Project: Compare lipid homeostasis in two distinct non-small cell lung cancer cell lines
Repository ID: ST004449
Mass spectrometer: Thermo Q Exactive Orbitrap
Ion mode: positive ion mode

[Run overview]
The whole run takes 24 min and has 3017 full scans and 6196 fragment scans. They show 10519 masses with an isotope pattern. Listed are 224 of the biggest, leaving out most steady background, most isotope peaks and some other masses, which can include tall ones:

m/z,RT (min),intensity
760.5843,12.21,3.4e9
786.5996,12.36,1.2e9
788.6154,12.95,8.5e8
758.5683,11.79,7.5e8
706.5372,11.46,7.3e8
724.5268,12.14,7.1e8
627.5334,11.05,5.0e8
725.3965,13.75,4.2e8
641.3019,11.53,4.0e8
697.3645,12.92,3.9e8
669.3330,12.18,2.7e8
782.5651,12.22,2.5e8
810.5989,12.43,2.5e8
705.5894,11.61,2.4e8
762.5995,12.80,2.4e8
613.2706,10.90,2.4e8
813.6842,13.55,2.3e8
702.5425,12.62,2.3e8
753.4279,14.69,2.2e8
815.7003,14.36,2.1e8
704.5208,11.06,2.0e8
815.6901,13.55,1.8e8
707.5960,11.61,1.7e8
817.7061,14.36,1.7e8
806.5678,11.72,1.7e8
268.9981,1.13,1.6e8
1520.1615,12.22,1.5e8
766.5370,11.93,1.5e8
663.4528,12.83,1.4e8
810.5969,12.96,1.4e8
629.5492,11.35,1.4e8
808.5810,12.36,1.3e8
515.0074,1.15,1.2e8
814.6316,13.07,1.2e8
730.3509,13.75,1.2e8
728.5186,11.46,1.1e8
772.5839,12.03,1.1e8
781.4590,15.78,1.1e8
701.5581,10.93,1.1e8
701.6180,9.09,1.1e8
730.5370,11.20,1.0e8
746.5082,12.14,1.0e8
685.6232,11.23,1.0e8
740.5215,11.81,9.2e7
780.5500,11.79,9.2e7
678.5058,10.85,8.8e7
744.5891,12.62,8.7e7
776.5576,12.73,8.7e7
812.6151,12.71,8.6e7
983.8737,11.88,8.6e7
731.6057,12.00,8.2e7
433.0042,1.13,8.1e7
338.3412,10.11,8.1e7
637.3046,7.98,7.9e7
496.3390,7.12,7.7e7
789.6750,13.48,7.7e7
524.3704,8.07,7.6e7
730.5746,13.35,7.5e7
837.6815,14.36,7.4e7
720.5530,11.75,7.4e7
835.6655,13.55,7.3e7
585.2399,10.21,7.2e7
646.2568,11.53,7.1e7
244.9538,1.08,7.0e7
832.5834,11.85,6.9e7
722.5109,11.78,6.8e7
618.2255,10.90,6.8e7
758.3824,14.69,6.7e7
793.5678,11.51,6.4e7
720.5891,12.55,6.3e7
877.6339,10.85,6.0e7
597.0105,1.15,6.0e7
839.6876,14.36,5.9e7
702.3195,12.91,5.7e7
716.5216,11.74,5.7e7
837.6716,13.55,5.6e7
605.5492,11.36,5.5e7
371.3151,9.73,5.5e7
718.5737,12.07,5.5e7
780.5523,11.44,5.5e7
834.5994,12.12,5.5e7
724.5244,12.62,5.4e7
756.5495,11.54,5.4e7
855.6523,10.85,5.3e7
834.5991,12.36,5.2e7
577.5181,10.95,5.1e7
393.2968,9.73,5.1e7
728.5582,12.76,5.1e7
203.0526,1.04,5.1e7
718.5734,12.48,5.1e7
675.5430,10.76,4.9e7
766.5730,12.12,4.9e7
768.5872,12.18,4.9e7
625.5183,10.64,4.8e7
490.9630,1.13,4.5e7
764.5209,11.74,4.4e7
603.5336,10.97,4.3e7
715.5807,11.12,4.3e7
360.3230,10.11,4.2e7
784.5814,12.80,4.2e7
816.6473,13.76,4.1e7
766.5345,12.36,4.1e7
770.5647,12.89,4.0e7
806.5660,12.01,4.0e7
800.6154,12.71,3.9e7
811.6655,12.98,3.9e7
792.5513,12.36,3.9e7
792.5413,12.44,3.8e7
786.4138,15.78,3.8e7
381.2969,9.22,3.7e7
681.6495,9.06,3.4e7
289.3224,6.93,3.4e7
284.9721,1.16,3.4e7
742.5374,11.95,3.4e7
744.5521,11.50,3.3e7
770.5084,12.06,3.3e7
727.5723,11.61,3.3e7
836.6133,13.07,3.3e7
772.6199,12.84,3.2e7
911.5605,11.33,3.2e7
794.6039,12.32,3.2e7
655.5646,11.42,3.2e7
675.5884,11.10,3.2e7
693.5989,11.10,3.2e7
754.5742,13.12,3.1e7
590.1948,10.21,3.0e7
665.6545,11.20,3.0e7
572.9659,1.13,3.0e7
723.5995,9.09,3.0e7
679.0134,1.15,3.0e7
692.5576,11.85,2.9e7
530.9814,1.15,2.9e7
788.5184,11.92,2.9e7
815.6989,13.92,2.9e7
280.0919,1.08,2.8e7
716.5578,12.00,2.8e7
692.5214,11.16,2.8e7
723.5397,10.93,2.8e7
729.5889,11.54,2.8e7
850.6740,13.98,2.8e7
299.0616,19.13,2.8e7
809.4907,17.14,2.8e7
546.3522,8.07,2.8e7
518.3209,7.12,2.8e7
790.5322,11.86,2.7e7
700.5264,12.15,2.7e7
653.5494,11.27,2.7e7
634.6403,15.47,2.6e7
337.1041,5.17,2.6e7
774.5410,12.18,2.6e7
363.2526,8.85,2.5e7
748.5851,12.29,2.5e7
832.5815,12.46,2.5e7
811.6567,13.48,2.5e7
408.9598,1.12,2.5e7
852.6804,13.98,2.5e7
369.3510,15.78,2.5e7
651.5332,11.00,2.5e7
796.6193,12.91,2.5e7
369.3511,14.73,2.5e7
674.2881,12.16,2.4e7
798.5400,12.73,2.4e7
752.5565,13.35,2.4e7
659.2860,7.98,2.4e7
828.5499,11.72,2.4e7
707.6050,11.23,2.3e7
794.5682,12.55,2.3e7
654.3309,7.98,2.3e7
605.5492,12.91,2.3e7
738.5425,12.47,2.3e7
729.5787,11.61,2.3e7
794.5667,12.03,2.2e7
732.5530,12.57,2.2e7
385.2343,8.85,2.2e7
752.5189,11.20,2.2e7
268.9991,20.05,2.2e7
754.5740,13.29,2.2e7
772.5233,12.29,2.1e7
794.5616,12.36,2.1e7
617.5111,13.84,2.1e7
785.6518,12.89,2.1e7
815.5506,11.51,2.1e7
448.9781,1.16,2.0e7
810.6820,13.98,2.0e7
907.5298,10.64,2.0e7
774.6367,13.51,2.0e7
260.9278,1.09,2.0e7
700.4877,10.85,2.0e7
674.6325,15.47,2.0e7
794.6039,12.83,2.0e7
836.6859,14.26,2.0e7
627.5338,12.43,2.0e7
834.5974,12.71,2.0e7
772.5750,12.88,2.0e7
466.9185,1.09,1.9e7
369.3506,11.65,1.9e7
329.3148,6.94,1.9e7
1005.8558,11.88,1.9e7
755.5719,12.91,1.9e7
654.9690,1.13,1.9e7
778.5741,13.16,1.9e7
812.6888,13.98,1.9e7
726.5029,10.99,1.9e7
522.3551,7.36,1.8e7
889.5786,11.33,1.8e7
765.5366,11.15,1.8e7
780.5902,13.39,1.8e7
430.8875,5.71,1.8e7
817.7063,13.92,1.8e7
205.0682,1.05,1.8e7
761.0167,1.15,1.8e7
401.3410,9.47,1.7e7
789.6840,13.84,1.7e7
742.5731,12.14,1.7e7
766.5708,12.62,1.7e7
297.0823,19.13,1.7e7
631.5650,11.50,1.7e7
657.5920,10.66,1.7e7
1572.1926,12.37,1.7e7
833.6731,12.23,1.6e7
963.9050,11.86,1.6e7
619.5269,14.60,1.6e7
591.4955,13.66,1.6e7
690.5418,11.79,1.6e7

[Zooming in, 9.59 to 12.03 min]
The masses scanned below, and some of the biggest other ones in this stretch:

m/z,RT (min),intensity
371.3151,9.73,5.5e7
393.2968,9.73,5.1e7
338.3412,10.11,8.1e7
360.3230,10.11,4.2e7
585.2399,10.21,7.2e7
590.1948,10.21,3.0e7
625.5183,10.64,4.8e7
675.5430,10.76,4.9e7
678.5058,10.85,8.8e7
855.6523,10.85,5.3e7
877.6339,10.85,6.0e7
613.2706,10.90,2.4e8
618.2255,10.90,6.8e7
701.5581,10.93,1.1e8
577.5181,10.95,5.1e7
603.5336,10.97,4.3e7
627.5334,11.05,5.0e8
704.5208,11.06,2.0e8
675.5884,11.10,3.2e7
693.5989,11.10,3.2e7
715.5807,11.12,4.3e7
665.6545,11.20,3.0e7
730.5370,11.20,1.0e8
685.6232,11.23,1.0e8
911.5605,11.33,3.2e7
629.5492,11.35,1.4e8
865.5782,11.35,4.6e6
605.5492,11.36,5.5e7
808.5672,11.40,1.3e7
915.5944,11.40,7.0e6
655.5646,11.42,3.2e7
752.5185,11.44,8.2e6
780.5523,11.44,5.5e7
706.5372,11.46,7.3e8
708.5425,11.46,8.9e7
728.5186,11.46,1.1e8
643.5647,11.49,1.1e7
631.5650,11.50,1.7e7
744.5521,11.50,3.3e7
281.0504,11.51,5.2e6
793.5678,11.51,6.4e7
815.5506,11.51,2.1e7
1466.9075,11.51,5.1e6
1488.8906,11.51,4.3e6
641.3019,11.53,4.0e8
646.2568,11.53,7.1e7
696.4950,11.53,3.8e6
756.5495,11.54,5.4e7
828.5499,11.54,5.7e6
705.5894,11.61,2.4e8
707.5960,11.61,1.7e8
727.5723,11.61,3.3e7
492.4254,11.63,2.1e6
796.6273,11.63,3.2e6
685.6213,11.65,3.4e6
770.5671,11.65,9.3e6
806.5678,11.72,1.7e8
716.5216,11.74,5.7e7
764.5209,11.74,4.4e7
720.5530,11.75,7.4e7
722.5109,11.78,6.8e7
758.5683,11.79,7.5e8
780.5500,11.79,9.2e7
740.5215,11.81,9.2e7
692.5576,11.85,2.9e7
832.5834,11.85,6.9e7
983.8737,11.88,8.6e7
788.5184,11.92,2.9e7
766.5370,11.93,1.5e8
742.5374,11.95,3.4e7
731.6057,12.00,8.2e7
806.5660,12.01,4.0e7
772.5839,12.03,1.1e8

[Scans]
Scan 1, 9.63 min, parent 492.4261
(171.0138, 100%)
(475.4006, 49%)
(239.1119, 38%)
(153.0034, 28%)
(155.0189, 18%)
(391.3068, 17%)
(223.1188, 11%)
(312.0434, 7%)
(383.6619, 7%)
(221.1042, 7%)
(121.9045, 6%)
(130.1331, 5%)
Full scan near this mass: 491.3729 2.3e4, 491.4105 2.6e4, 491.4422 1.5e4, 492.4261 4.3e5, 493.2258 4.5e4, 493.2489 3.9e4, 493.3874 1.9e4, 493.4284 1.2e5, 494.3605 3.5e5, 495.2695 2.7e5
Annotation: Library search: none. Formula: undetermined. Mass differences fit NH3 to 475.4006. Low-mass fragments fit 130.1331 C6H16N3+.

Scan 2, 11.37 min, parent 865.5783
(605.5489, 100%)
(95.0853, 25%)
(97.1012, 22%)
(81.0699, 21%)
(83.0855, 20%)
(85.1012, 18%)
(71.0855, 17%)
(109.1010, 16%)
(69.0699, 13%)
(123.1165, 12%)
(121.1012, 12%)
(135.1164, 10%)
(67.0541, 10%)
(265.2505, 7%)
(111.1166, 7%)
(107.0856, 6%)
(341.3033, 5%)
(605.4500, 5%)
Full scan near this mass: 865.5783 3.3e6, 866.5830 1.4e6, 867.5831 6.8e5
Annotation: Ion C45H86O13P+, likely [M+H]+ of C45H85O13P; structure open. Likely class: Glycerophospholipids.
Peaks:
  67.0541 C5H7+
  69.0699 C5H9+
  71.0855 C5H11+
  81.0699 C6H9+
  83.0855 C6H11+
  85.1012 C6H13+
  95.0853 C7H11+
  97.1012 C7H13+
  107.0856 C8H11+
  109.1010 C8H13+
  111.1166 C8H15+
  121.1012 C9H13+
  123.1165 C9H15+
  135.1164 C10H15+
  341.3033 C21H41O3+
  605.5489 C39H73O4+

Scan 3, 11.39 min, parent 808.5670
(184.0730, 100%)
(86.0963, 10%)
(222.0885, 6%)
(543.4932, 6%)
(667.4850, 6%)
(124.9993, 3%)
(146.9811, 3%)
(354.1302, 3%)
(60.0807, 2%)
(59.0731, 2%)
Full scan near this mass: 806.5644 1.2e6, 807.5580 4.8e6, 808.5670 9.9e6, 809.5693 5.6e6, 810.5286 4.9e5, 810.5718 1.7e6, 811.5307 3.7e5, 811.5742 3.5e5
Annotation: Ion C42H83NO11P+, likely [M+H]+ of C42H82NO11P; structure open. Likely class: Glycerophospholipids.
Peaks:
  86.0963 C5H12N+
  184.0730 C5H15NO4P+
  222.0885 C8H17NO4P+

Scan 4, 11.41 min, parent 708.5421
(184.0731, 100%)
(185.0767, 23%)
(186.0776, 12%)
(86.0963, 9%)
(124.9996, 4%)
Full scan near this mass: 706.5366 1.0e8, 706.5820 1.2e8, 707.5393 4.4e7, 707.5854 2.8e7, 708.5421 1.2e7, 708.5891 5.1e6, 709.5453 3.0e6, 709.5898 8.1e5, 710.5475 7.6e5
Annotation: Tentatively the lipid PC 30:0 (C38H76NO8P, [M+H]+). What was isolated is the M+2 isotope of that ion.

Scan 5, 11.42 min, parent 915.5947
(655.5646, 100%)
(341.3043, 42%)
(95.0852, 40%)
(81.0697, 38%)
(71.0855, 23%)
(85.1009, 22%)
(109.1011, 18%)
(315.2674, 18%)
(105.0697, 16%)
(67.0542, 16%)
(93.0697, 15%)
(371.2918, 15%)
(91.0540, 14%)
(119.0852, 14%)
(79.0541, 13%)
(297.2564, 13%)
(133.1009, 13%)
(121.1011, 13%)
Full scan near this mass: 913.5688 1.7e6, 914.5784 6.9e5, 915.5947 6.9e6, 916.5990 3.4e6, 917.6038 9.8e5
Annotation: Probably PI 40:4, C49H87O13P, as [M+H]+. Another ion of the same compound would help confirm this.
Peaks:
  67.0542 C5H7+
  71.0855 C5H11+
  79.0541 C6H7+
  81.0697 C6H9+
  85.1009 C6H13+
  91.0540 C7H7+
  93.0697 C7H9+
  95.0852 C7H11+
  105.0697 C8H9+
  109.1011 C8H13+
  119.0852 C9H11+
  121.1011 C9H13+
  133.1009 C10H13+
  297.2564 C22H33+
  315.2674 C22H35O+
  341.3043 C21H41O3+
  655.5646 C43H75O4+

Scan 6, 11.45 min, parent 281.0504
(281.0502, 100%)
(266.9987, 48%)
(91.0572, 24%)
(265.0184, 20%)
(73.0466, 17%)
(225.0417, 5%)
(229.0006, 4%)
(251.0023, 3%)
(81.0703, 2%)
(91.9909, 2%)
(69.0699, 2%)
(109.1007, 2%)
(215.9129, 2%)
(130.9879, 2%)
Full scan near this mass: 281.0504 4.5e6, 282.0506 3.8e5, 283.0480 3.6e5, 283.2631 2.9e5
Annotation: Likely siloxane background ion.

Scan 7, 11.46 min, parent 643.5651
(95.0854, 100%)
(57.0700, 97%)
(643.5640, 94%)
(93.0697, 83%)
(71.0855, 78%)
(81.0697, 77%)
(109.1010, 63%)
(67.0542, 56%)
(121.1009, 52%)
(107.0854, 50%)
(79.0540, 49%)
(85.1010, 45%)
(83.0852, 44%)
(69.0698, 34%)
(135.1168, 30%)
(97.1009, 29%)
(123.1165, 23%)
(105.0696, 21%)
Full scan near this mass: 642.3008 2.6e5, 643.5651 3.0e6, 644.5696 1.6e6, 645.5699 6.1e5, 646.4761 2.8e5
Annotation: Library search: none. Formula candidates: C42H75O4+, score 0.88. The first would be C42H74O4 as [M+H]+. Assuming C42H75O4+: fragment formulas: 135.1168 C10H15+, 123.1165 C9H15+, 121.1009 C9H13+, 109.1010 C8H13+, 107.0854 C8H11+, 105.0696 C8H9+, 97.1009 C7H13+, 95.0854 C7H11+, 93.0697 C7H9+, 85.1010 C6H13+, 83.0852 C6H11+, 81.0697 C6H9+, 79.0540 C6H7+, 71.0855 C5H11+, 69.0698 C5H9+, 67.0542 C5H7+, 57.0700 C4H9+.

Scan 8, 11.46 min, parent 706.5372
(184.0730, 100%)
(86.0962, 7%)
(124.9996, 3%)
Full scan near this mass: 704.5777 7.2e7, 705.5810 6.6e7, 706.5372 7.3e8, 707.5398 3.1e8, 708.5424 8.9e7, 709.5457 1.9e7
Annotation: Lipid: PC 30:0 (C38H76NO8P, [M+H]+). Sum composition; the individual chains are not resolved.
Peaks:
  86.0962 C5H12N+
  184.0730 C5H15NO4P+

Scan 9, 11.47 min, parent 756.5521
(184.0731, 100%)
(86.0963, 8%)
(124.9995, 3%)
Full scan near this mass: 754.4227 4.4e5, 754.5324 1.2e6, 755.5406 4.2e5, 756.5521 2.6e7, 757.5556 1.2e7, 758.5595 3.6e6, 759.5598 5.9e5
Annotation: Ion C42H79NO8P+, likely [M+H]+ of C42H78NO8P; structure open. Likely class: Glycerophospholipids.
Peaks:
  86.0963 C5H12N+
  184.0731 C5H15NO4P+

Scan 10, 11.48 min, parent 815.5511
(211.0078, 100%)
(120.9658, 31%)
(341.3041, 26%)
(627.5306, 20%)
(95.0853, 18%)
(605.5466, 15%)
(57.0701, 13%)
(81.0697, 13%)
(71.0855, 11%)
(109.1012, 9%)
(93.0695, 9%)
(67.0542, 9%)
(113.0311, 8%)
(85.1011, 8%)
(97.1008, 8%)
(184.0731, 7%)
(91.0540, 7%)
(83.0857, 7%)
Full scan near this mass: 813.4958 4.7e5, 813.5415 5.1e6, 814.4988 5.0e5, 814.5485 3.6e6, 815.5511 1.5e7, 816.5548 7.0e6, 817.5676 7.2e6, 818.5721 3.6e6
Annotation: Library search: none. Formula: undetermined. Low-mass fragments fit 109.1012 C8H13+, 97.1008 C7H13+, 95.0853 C7H11+, 93.0695 C7H9+, 91.0540 C7H7+, 85.1011 C6H13+, 83.0857 C6H11+, 81.0697 C6H9+, 71.0855 C5H11+, 67.0542 C5H7+, 57.0701 C4H9+.

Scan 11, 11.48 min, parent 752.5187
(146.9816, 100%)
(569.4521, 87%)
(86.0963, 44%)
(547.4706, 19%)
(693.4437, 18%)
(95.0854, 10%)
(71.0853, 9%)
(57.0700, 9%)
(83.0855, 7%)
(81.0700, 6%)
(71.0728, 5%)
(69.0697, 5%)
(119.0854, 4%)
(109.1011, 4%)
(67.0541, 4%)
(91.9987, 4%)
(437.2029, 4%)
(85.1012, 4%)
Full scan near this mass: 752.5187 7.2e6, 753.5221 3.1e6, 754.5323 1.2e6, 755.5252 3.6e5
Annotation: Ion C40H76NNaO8P+, likely [M+Na]+ of C40H76NO8P; structure open. Likely class: Glycerophospholipids.
Peaks:
  57.0700 C4H9+
  67.0541 C5H7+
  69.0697 C5H9+
  71.0853 C5H11+
  81.0700 C6H9+
  83.0855 C6H11+
  86.0963 C5H12N+
  95.0854 C7H11+
  109.1011 C8H13+
  119.0854 C9H11+
  146.9816 C2H5NaO4P+
  693.4437 C37H67NaO8P+ loss of C3H9N

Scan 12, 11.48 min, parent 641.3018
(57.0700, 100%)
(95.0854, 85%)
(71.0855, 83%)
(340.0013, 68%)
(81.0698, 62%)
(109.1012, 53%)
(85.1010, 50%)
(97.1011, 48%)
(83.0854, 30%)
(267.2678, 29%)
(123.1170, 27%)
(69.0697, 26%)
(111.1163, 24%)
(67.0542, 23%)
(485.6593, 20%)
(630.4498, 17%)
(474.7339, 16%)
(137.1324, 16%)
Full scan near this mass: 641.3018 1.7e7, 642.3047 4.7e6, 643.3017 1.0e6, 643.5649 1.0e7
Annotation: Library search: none. Formula: undetermined. Low-mass fragments fit 137.1324 C10H17+, 123.1170 C9H15+, 111.1163 C8H15+, 109.1012 C8H13+, 97.1011 C7H13+, 95.0854 C7H11+, 85.1010 C6H13+, 83.0854 C6H11+, 81.0698 C6H9+, 71.0855 C5H11+, 69.0697 C5H9+, 67.0542 C5H7+, 57.0700 C4H9+.

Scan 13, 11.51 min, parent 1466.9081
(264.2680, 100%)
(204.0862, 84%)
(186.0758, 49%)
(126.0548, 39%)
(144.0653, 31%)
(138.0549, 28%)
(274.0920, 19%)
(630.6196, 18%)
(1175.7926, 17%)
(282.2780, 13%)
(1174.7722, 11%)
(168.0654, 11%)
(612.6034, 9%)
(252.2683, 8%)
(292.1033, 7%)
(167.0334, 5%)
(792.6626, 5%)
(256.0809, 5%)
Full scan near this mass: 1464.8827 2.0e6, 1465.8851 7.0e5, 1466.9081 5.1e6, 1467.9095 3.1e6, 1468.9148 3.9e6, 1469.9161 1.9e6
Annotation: Tentatively GM2 d18:1/24:1, CCCCCCCCC=CCCCCCCCCCCCCCC(=O)NC(COC1OC(CO)C(OC2OC(CO)C(OC3OC(CO)C(O)C(O)C3NC(C)=O)C(OC3(C(=O)O)CC(O)C(NC(C)=O)C(C(O)C(O)CO)O3)C2O)C(O)C1O)C(O)C=CCCCCCCCCCCCCC or a related isomer (C73H131N3O26, [M+H]+).
Peaks:
  126.0548 C6H8NO2+
  138.0549 C7H8NO2+
  144.0653 C6H10NO3+
  167.0334 C8H7O4+
  168.0654 C8H10NO3+
  186.0758 C8H12NO4+
  204.0862 C8H14NO5+
  252.2683 C17H34N+
  256.0809 C11H14NO6+
  264.2680 C18H34N+
  274.0920 C11H16NO7+
  282.2780 C18H36NO+
  1174.7722 C57H112N3O21+
  1175.7926 C58H115N2O21+
Ranked candidates for C73H131N3O26 [M+H]+:
  28% GM2 d18:1/24:1, CCCCCCCCC=CCCCCCCCCCCCCCC(=O)NC(COC1OC(CO)C(OC2OC(CO)C(OC3OC(CO)C(O)C(O)C3NC(C)=O)C(OC3(C(=O)O)CC(O)C(NC(C)=O)C(C(O)C(O)CO)O3)C2O)C(O)C1O)C(O)C=CCCCCCCCCCCCCC
  72% not listed

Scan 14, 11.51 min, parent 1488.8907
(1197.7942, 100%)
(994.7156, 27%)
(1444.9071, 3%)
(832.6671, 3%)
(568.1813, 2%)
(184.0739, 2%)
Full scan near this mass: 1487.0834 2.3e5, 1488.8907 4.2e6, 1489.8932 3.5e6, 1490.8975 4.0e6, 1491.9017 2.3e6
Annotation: Elutes with scan 13, and the two masses fit one molecule, C73H131N3O26, as [M+H]+ there and [M+Na]+ here. Tentatively GM2 d18:1/24:1, CCCCCCCCC=CCCCCCCCCCCCCCC(=O)NC(COC1OC(CO)C(OC2OC(CO)C(OC3OC(CO)C(O)C(O)C3NC(C)=O)C(OC3(C(=O)O)CC(O)C(NC(C)=O)C(C(O)C(O)CO)O3)C2O)C(O)C1O)C(O)C=CCCCCCCCCCCCCC or a related isomer (C73H131N3O26, [M+Na]+). Likely class: Sphingolipids. Another ion of the same compound would help confirm this.

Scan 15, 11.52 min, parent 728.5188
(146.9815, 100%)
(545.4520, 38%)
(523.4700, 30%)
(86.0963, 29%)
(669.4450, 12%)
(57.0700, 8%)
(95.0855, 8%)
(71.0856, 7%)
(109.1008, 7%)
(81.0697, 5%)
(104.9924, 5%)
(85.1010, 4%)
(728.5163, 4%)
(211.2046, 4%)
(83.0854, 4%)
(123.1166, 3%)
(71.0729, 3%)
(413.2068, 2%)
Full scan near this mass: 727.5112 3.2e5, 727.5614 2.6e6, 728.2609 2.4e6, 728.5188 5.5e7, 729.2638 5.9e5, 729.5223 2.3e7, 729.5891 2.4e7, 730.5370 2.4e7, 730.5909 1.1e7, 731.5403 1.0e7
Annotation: Elutes with scan 8, and together they fit one molecule, C38H76NO8P, as [M+H]+ there and [M+Na]+ here. The ion is then C38H76NNaO8P+.
Peaks:
  57.0700 C4H9+
  71.0856 C5H11+
  81.0697 C6H9+
  85.1010 C6H13+
  86.0963 C5H12N+
  95.0855 C7H11+
  109.1008 C8H13+
  146.9815 C2H5NaO4P+
  211.2046 C14H27O+
  545.4520 C33H62NaO4+
  669.4450 C35H67NaO8P+ loss of C3H9N
  728.5163 C38H76NNaO8P+ precursor

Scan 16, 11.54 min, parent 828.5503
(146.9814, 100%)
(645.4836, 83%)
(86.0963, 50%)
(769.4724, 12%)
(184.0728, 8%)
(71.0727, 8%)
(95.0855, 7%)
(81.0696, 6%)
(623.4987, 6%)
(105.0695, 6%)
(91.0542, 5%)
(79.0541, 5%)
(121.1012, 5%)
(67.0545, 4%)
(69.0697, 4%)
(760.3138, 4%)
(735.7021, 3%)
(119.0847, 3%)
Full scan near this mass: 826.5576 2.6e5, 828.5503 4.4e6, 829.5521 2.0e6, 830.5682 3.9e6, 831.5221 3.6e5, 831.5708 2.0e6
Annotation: Ion C46H80NNaO8P+, likely [M+Na]+ of C46H80NO8P; structure open.
Peaks:
  67.0545 C5H7+
  79.0541 C6H7+
  81.0696 C6H9+
  86.0963 C5H12N+
  91.0542 C7H7+
  95.0855 C7H11+
  105.0695 C8H9+
  121.1012 C9H13+
  146.9814 C2H5NaO4P+

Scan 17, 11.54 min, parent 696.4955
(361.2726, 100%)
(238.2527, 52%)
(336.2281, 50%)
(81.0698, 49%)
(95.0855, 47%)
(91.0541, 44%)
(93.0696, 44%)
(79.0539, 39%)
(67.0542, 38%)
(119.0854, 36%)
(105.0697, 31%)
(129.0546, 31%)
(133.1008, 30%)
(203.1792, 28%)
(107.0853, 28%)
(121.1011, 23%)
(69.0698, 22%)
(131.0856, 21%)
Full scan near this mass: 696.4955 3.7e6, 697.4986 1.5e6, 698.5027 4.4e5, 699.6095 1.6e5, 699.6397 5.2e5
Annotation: Ion formula probably C39H71NO7P+.
Peaks:
  67.0542 C5H7+
  69.0698 C5H9+
  79.0539 C6H7+
  81.0698 C6H9+
  91.0541 C7H7+
  93.0696 C7H9+
  95.0855 C7H11+
  105.0697 C8H9+
  107.0853 C8H11+
  119.0854 C9H11+
  121.1011 C9H13+
  129.0546 C6H9O3+
  131.0856 C10H11+
  133.1008 C10H13+
  203.1792 C15H23+
  238.2527 C16H32N+
  336.2281 C16H35NO4P+
  361.2726 C23H37O3+

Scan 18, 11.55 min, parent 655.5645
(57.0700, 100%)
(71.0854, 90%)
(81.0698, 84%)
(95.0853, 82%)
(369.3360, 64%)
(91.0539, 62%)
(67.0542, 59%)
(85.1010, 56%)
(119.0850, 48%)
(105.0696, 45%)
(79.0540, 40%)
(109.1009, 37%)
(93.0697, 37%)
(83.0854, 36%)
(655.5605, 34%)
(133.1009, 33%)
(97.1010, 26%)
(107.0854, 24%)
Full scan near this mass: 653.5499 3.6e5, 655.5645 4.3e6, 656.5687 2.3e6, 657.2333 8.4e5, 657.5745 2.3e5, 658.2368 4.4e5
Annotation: Ion formula probably C43H75O4+.
Peaks:
  57.0700 C4H9+
  67.0542 C5H7+
  71.0854 C5H11+
  79.0540 C6H7+
  81.0698 C6H9+
  83.0854 C6H11+
  85.1010 C6H13+
  91.0539 C7H7+
  93.0697 C7H9+
  95.0853 C7H11+
  97.1010 C7H13+
  105.0696 C8H9+
  107.0854 C8H11+
  109.1009 C8H13+
  119.0850 C9H11+
  133.1009 C10H13+
  369.3360 C23H45O3+
  655.5605 C43H75O4+ precursor

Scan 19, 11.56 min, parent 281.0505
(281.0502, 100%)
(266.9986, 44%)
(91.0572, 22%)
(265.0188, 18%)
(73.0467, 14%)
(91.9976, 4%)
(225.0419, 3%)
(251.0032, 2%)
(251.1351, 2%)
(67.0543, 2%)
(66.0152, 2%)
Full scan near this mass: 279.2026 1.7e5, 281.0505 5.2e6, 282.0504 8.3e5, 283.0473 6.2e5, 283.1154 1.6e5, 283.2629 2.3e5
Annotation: Likely siloxane background ion.

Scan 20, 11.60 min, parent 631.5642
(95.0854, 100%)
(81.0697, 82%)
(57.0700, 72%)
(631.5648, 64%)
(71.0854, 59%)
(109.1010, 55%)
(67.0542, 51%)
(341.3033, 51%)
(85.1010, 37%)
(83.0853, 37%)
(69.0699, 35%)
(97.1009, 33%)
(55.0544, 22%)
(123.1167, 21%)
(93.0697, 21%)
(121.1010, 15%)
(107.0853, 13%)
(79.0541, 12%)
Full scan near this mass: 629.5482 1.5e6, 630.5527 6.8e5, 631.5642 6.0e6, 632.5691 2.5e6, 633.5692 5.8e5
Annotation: Ion formula probably C41H75O4+.
Peaks:
  55.0544 C4H7+
  57.0700 C4H9+
  67.0542 C5H7+
  69.0699 C5H9+
  71.0854 C5H11+
  79.0541 C6H7+
  81.0697 C6H9+
  83.0853 C6H11+
  85.1010 C6H13+
  93.0697 C7H9+
  95.0854 C7H11+
  97.1009 C7H13+
  107.0853 C8H11+
  109.1010 C8H13+
  121.1010 C9H13+
  123.1167 C9H15+
  341.3033 C21H41O3+
  631.5648 C41H75O4+ precursor

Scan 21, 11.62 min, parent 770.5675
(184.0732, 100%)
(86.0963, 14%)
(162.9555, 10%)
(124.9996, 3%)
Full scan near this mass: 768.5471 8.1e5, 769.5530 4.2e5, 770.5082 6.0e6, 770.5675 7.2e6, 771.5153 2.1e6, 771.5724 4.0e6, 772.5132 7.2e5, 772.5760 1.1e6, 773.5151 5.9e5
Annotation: Ion formula probably C43H81NO8P+.
Peaks:
  86.0963 C5H12N+
  184.0732 C5H15NO4P+

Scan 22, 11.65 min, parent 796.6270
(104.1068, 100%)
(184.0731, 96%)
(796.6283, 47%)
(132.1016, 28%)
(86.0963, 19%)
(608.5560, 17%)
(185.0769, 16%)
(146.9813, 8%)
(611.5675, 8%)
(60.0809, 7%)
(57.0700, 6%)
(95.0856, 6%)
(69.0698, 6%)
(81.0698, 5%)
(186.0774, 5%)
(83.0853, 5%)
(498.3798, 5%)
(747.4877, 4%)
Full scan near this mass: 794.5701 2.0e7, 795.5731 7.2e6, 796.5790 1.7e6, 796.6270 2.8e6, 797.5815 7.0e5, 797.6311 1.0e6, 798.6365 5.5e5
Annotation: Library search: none. Formula: undetermined. Low-mass fragments fit 132.1016 C6H14NO2+, 104.1068 C5H14NO+, 95.0856 C7H11+, 86.0963 C5H12N+, 81.0698 C6H9+, 69.0698 C5H9+, 60.0809 C3H10N+, 57.0700 C4H9+.

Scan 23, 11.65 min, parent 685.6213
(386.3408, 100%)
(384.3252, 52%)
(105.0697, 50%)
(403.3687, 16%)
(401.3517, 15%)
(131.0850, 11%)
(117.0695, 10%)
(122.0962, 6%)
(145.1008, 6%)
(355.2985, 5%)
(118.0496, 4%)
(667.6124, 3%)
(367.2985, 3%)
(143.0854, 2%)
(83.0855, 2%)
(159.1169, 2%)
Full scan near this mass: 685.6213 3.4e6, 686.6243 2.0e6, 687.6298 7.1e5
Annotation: Ion formula probably C44H81N2O3+.
Peaks:
  105.0697 C8H9+
  117.0695 C9H9+
  118.0496 C4H8NO3+
  122.0962 C8H12N+
  131.0850 C10H11+
  145.1008 C11H13+
  355.2985 C25H39O+
  384.3252 C26H42NO+
  386.3408 C26H44NO+
  401.3517 C26H45N2O+
  403.3687 C26H47N2O+
Ranked candidates for C44H80N2O3 [M+H]+:
  15% CCCCCCCCCCCCCCCCCC(=O)NCc1cccc(CNC(=O)CCCCCCCCCCC(O)CCCCCC)c1
  4% CCCCCCCCCCCCCCCCCC(=O)NCc1ccc(CNC(=O)CCCCCCCCCCC(O)CCCCCC)cc1 (in silico)
  81% not listed

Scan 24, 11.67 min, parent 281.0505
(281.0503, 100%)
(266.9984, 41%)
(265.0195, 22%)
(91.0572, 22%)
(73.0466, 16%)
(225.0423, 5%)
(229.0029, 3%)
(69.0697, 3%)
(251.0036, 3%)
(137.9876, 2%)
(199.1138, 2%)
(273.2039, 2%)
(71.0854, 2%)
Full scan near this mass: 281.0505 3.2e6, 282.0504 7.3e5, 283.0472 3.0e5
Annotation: Likely siloxane background ion.

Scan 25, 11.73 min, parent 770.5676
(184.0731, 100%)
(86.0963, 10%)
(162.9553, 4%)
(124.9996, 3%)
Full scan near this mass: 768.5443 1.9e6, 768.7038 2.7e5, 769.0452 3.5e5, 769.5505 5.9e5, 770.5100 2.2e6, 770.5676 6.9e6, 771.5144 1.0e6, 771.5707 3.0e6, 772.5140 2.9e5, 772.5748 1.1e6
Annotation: Ion formula probably C43H81NO8P+.
Peaks:
  86.0963 C5H12N+
  184.0731 C5H15NO4P+

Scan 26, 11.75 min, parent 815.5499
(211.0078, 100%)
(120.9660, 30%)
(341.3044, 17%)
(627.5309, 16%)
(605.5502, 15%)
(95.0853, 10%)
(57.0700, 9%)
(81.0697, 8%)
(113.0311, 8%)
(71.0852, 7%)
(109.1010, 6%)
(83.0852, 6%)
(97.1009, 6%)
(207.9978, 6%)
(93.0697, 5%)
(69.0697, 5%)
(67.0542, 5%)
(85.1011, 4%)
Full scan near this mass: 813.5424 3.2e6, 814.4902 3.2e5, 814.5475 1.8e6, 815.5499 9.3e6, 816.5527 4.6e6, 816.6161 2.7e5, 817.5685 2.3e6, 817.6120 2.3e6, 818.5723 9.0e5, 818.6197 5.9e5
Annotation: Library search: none. Formula: undetermined. Low-mass fragments fit 109.1010 C8H13+, 97.1009 C7H13+, 95.0853 C7H11+, 93.0697 C7H9+, 83.0852 C6H11+, 81.0697 C6H9+, 71.0852 C5H11+, 69.0697 C5H9+, 57.0700 C4H9+.

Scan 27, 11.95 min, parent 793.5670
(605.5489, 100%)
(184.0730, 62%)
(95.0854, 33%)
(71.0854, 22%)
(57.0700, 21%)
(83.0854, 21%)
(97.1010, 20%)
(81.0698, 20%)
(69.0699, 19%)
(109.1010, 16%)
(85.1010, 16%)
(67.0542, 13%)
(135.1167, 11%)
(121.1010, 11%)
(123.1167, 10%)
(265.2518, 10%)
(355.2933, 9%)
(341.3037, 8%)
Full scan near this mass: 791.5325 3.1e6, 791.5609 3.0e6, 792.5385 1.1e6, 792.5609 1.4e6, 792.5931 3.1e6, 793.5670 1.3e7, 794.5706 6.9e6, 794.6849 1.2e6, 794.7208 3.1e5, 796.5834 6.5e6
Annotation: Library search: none. Formula: undetermined. Low-mass fragments fit 135.1167 C10H15+, 123.1167 C9H15+, 121.1010 C9H13+, 109.1010 C8H13+, 97.1010 C7H13+, 95.0854 C7H11+, 85.1010 C6H13+, 83.0854 C6H11+, 81.0698 C6H9+, 71.0854 C5H11+, 69.0699 C5H9+, 67.0542 C5H7+, 57.0700 C4H9+.

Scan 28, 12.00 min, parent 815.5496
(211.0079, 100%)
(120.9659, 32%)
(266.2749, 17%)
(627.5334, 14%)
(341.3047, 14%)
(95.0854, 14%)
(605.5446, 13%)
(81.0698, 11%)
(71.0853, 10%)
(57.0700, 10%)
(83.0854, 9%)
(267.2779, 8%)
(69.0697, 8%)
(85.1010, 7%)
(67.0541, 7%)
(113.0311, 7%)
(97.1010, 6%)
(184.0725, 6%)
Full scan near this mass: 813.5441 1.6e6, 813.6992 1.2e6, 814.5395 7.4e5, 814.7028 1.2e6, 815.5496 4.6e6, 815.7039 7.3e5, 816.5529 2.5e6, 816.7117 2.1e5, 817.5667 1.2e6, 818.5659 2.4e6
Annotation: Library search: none. Formula: undetermined. Low-mass fragments fit 97.1010 C7H13+, 95.0854 C7H11+, 85.1010 C6H13+, 83.0854 C6H11+, 81.0698 C6H9+, 71.0853 C5H11+, 69.0697 C5H9+, 67.0541 C5H7+, 57.0700 C4H9+.

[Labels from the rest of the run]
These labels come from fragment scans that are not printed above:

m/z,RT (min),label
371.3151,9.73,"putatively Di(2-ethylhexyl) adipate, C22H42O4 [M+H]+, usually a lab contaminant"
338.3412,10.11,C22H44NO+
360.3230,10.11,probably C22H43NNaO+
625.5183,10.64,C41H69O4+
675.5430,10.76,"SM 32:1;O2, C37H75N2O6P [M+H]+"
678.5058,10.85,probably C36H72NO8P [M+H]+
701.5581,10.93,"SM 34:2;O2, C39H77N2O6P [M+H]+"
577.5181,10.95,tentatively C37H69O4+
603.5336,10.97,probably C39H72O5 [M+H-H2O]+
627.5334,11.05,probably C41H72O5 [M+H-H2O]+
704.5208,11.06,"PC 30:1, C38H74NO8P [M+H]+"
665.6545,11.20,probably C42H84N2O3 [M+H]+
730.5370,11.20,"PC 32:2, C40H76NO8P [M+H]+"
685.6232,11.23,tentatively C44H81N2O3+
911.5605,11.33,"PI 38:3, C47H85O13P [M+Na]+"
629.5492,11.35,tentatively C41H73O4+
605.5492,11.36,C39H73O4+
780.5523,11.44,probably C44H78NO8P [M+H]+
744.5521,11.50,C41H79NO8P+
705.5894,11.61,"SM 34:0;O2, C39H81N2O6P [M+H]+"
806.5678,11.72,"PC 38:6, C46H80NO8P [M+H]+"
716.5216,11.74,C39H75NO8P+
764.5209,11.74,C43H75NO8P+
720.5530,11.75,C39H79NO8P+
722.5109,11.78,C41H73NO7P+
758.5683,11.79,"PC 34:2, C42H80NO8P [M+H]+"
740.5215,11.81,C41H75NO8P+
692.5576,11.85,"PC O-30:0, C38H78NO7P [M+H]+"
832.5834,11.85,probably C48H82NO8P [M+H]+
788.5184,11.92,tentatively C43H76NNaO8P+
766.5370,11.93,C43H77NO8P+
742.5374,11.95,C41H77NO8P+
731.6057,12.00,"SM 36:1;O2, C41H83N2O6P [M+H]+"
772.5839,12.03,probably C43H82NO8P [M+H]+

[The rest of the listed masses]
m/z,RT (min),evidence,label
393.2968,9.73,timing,"probably [M+Na]+ of the molecule that gives 371.3151 (putatively Di(2-ethylhexyl) adipate), usually a lab contaminant"
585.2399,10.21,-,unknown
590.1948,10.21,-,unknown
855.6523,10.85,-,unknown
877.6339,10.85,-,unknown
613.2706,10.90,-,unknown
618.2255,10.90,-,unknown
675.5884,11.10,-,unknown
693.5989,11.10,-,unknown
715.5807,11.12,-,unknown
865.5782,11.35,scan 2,probably C45H85O13P [M+H]+
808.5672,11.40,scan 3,probably C42H82NO11P [M+H]+
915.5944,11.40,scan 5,"likely PI 40:4, C49H87O13P [M+H]+"
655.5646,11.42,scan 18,tentatively C43H75O4+
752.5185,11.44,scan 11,probably C40H76NO8P [M+Na]+
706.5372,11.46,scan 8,"PC 30:0, C38H76NO8P [M+H]+"
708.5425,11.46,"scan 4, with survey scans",probably an isotope peak of 706.5372
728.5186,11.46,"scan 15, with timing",probably [M+Na]+ of the molecule that gives 706.5372 (PC 30:0)
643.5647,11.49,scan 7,unknown
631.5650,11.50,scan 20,tentatively C41H75O4+
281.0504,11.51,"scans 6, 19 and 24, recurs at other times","probably a siloxane background ion (perhaps background, or a peak's tail)"
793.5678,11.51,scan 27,unknown
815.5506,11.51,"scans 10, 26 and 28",unknown
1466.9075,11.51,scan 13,"tentatively GM2 d18:1/24:1 or an isomer, C73H131N3O26 [M+H]+"
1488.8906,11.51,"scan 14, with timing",probably [M+Na]+ of the molecule that gives 1466.9075 (tentatively GM2 d18:1/24:1 or an isomer)
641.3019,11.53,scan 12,unknown
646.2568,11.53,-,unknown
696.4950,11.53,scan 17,tentatively C39H71NO7P+
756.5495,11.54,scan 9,probably C42H78NO8P [M+H]+
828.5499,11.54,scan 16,probably C46H80NO8P [M+Na]+
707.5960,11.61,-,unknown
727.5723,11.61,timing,probably [M+Na]+ of the molecule that gives 705.5894 (SM 34:0;O2)
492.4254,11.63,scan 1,unknown
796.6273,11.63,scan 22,unknown
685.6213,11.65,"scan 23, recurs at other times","tentatively C44H81N2O3+ (perhaps background, or a peak's tail)"
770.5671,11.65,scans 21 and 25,tentatively C43H81NO8P+
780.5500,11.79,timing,probably [M+Na]+ of the molecule that gives 758.5683 (PC 34:2)
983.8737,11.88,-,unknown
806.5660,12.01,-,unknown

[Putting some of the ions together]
- At 9.73 min, 2 masses probably come from one molecule, putatively Di(2-ethylhexyl) adipate (C22H42O4), usually a lab contaminant: 371.3151 [M+H]+ and 393.2968 [M+Na]+.
- At 11.46 min, 2 masses probably come from one molecule, PC 30:0 (C38H76NO8P): 706.5372 [M+H]+ and 728.5186 [M+Na]+.
- At 11.51 min, 2 masses probably come from one molecule, tentatively GM2 d18:1/24:1 or an isomer (C73H131N3O26): 1466.9075 [M+H]+ and 1488.8906 [M+Na]+.
- At 11.61 min, 2 masses probably come from one molecule, SM 34:0;O2 (C39H81N2O6P): 705.5894 [M+H]+ and 727.5723 [M+Na]+.
- At 11.79 min, 2 masses probably come from one molecule, PC 34:2 (C42H80NO8P): 758.5683 [M+H]+ and 780.5500 [M+Na]+.